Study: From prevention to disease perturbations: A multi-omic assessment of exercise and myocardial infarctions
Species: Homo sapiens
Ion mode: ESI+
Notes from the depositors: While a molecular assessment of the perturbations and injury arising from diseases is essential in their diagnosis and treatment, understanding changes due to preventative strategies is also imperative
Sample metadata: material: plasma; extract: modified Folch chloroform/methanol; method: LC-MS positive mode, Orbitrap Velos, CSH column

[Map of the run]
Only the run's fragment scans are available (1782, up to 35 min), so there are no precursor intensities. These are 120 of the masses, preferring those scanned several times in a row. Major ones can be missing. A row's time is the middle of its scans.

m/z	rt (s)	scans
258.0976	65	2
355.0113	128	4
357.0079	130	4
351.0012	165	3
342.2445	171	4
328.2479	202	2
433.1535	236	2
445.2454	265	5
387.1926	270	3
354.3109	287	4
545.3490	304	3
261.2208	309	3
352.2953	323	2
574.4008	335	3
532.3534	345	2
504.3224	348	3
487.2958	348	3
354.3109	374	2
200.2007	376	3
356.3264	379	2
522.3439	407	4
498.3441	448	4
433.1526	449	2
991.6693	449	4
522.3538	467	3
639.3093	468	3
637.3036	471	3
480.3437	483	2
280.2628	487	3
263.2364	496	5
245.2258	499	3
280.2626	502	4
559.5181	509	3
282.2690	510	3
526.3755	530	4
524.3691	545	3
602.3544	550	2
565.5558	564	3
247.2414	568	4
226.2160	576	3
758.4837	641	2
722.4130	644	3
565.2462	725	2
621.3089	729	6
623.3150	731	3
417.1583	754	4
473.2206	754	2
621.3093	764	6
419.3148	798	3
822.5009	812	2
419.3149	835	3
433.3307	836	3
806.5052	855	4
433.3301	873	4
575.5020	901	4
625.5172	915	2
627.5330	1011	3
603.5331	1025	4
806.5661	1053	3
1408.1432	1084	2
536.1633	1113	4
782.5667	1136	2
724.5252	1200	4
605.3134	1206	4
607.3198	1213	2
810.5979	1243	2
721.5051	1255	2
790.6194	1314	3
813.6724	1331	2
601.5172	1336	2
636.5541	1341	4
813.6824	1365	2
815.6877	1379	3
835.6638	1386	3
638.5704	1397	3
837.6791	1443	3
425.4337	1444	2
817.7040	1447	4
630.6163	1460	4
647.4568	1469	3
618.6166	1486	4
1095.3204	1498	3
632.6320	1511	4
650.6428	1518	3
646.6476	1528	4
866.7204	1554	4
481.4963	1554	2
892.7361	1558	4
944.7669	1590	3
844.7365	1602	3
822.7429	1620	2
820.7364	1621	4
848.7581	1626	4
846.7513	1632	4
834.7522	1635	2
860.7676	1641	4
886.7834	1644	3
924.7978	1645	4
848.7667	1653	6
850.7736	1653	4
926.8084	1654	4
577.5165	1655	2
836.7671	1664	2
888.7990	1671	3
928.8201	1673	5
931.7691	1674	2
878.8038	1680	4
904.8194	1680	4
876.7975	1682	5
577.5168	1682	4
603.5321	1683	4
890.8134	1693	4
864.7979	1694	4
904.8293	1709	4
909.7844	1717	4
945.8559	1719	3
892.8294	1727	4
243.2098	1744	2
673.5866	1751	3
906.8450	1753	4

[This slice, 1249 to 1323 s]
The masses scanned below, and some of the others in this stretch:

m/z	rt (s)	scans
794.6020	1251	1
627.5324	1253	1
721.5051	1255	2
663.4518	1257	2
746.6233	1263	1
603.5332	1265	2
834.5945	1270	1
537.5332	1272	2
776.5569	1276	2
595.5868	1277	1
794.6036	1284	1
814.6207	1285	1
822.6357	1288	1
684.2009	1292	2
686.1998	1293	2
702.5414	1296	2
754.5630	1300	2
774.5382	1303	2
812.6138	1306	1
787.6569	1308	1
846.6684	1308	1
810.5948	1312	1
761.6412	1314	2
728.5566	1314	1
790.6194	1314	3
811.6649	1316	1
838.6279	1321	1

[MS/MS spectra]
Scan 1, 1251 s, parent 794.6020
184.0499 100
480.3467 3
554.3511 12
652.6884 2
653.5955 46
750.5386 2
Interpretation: Ion formula probably C46H85NO7P+.

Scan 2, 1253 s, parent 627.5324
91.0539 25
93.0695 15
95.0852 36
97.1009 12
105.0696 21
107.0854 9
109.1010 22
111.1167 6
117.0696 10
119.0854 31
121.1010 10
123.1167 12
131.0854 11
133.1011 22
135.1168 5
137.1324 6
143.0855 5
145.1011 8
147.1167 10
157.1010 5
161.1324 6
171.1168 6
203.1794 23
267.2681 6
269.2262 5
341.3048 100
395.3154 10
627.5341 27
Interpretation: Ion formula probably C41H71O4+.
Assigned peaks:
  91.0539 C7H7+
  93.0695 C7H9+
  95.0852 C7H11+
  97.1009 C7H13+
  105.0696 C8H9+
  107.0854 C8H11+
  109.1010 C8H13+
  111.1167 C8H15+
  117.0696 C9H9+
  119.0854 C9H11+
  121.1010 C9H13+
  123.1167 C9H15+
  131.0854 C10H11+
  133.1011 C10H13+
  135.1168 C10H15+
  137.1324 C10H17+
  143.0855 C11H11+
  145.1011 C11H13+
  147.1167 C11H15+
  157.1010 C12H13+
  161.1324 C12H17+
  171.1168 C13H15+
  203.1794 C15H23+
  267.2681 C18H35O+
  269.2262 C20H29+
  341.3048 C21H41O3+
  395.3154 C24H43O4+
  627.5341 C41H71O4+ precursor

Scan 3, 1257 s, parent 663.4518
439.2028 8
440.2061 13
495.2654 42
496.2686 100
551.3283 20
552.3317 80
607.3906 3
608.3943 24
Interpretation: [M+H]+ of C42H63O4P, probably Tris(2,4-di-tert-butylphenyl)phosphate, CC(C)(C)c1ccc(OP(=O)(Oc2ccc(C(C)(C)C)cc2C(C)(C)C)Oc2ccc(C(C)(C)C)cc2C(C)(C)C)c(C(C)(C)C)c1.

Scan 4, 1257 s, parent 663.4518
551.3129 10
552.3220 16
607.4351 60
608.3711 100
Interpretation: Ion formula C42H64O4P+; adduct and structure open. This scan alone may not settle the call. Some main peaks are unassigned, so the spectrum may be mixed.

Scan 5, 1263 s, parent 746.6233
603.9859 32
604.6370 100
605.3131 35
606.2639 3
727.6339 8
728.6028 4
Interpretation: A weak lead: SM 37:1;O2, C42H85N2O6P, [M+H]+. The selected precursor is its M+1 isotope peak.

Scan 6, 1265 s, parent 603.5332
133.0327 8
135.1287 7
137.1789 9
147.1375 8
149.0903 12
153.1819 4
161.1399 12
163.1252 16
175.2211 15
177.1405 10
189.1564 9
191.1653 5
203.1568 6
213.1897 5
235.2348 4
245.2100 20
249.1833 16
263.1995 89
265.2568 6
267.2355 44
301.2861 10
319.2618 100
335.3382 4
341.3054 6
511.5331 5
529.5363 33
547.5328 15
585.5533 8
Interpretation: Ion formula probably C39H71O4+.
Assigned peaks:
  147.1375 C8H19O2+
  245.2100 C14H29O3+
  263.1995 C17H27O2+
  319.2618 C21H35O2+
  341.3054 C21H41O3+
  529.5363 C37H69O+ loss of C2H2O3

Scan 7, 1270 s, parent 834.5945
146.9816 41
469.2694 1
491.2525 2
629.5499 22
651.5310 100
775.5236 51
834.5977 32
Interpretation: Ion formula probably C46H86NNaO8P+. Class: Glycerophospholipids.
Assigned peaks:
  146.9816 C2H5NaO4P+
  775.5236 C43H77NaO8P+ loss of C3H9N
  834.5977 C46H86NNaO8P+ precursor

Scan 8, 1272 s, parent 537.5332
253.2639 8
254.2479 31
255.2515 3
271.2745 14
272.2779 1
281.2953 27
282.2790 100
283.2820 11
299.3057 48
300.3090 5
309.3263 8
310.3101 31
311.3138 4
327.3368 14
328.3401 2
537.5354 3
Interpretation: [M+H]+ of C34H68N2O2; a weak lead is N-[2-(hexadecanoylamino)ethyl]hexadecanamide, CCCCCCCCCCCCCCCC(=O)NCCNC(=O)CCCCCCCCCCCCCCC or something close to it. Class: Fatty Acyls.
Assigned peaks:
  253.2639 C16H33N2+
  254.2479 C16H32NO+
  271.2745 C16H35N2O+
  281.2953 C18H37N2+
  282.2790 C18H36NO+
  299.3057 C18H39N2O+
  309.3263 C20H41N2+
  310.3101 C20H40NO+
  327.3368 C20H43N2O+
  537.5354 C34H69N2O2+ precursor

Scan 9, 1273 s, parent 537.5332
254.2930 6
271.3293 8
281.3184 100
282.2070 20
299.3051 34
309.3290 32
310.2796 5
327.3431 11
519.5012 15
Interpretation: Ion formula probably C34H69N2O2+. This scan alone may not settle the call.

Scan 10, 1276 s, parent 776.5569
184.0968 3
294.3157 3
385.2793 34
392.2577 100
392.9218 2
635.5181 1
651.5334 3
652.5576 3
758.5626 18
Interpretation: A weak lead: PE 40:5, C45H80NO8P, [M+H-H2O]+.
Assigned peaks:
  392.2577 C26H34NO2+

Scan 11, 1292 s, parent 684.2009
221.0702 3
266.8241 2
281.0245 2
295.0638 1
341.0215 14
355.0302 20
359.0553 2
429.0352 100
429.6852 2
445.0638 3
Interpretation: Likely siloxane background ion. This scan alone may not settle the call.

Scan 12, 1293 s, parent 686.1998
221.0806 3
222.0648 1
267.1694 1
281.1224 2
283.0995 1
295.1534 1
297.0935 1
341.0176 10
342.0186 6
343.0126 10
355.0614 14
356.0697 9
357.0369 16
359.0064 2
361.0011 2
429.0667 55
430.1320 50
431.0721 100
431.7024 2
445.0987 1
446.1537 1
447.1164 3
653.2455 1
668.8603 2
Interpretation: Likely siloxane background ion. This scan alone may not settle the call.

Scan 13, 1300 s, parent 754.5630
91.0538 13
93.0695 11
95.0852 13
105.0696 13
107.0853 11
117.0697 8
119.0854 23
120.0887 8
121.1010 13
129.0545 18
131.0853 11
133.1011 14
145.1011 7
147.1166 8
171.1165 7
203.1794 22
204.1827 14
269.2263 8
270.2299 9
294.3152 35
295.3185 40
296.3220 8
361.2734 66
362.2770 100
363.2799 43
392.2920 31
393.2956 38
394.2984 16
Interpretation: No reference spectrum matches. No confident formula. Small ions: 171.1165 C13H15+, 147.1166 C11H15+, 145.1011 C11H13+, 133.1011 C10H13+, 131.0853 C10H11+, 129.0545 C6H9O3+, 121.1010 C9H13+, 119.0854 C9H11+, 117.0697 C9H9+, 107.0853 C8H11+, 105.0696 C8H9+, 95.0852 C7H11+, 93.0695 C7H9+, 91.0538 C7H7+.

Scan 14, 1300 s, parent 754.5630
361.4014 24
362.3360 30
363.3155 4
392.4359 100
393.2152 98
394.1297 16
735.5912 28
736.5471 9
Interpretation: Ion formula probably C43H79NO7P+. The selected precursor is its M+2 isotope peak.

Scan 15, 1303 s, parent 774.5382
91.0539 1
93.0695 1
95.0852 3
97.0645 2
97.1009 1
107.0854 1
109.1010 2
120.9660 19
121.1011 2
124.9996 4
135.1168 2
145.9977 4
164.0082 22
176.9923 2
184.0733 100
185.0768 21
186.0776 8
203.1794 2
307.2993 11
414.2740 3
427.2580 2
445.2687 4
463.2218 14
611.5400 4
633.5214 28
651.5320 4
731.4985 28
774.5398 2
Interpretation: Ion formula probably C43H78NNaO7P+. Class: Glycerophospholipids. This scan alone may not settle the call.
Assigned peaks:
  145.9977 C2H6NNaO3P+
  164.0082 C2H8NNaO4P+
  307.2993 C21H39O+
  463.2218 C23H37NaO6P+
  611.5400 C41H71O3+
  731.4985 C41H73NaO7P+ loss of C2H5N
  774.5398 C43H78NNaO7P+ precursor

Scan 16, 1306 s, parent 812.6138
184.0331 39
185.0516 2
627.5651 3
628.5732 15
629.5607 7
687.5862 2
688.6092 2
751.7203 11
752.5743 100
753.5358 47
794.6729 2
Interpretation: Ion formula C46H87NO8P+; adduct and structure open. This scan alone may not settle the call.

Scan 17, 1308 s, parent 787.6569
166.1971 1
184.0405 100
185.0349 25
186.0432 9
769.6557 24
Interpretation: Ion formula probably C45H90N2O6P+. The selected precursor is its M+2 isotope peak.

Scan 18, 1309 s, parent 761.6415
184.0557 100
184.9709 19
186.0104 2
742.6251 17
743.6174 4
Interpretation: Ion formula probably C43H88N2O6P+. The selected precursor is its M+2 isotope peak.

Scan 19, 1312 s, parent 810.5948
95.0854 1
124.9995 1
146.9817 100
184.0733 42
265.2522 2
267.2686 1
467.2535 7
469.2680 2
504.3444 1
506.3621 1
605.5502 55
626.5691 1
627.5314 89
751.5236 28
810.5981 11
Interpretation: Ion formula C44H86NNaO8P+; adduct and structure open. This scan alone may not settle the call.
Assigned peaks:
  146.9817 C2H5NaO4P+
  467.2535 C23H41NaO6P+
  751.5236 C41H77NaO8P+ loss of C3H9N
  810.5981 C44H86NNaO8P+ precursor

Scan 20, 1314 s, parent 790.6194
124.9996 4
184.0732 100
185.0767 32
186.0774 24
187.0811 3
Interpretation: Probably PC 36:1, C44H86NO8P, as [M+H]+. The selected precursor is its M+2 isotope peak.

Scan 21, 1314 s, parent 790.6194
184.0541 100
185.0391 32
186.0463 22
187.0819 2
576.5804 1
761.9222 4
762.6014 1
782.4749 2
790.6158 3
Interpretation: Ion formula probably C44H87NO8P+. The selected precursor is its M+2 isotope peak.

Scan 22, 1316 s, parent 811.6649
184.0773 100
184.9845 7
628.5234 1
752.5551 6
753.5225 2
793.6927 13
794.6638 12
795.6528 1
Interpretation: Ion formula probably C47H92N2O6P+. This scan alone may not settle the call.

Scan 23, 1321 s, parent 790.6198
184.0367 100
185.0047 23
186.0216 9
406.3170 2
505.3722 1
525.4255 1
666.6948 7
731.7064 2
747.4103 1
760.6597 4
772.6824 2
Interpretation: Ion formula probably C44H87NO8P+. The selected precursor is its M+2 isotope peak.

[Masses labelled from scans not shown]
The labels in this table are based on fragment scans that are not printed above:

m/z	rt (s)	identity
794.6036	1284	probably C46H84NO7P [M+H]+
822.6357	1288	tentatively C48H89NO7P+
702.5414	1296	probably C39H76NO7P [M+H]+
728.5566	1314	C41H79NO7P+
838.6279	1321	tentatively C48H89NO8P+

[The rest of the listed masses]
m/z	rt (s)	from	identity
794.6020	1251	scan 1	tentatively C46H85NO7P+
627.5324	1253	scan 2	tentatively C41H71O4+
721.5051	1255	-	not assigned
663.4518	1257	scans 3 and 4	likely Tris(2,4-di-tert-butylphenyl)phosphate, C42H63O4P [M+H]+, usually a lab contaminant
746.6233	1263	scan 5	perhaps an isotope peak of C42H86N2O6P+
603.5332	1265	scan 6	tentatively C39H71O4+
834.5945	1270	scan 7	tentatively C46H86NNaO8P+
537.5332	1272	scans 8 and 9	tentatively N-[2-(hexadecanoylamino)ethyl]hexadecanamide or an isomer, C34H68N2O2 [M+H]+, usually a lab contaminant
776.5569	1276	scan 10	tentatively PE 40:5, C45H80NO8P [M+H-H2O]+
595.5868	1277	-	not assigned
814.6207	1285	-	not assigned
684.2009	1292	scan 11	probably a siloxane background ion
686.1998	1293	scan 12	probably a siloxane background ion
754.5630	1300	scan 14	perhaps an isotope peak of C43H79NO7P+
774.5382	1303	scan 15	tentatively C43H78NNaO7P+
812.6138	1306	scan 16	probably C46H87NO8P+
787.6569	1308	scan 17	perhaps an isotope peak of C45H90N2O6P+
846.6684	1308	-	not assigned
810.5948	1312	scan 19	probably C44H86NNaO8P+
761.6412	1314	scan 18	perhaps an isotope peak of C43H88N2O6P+
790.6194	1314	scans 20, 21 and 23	perhaps an isotope peak of C44H87NO8P+
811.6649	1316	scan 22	tentatively C47H92N2O6P+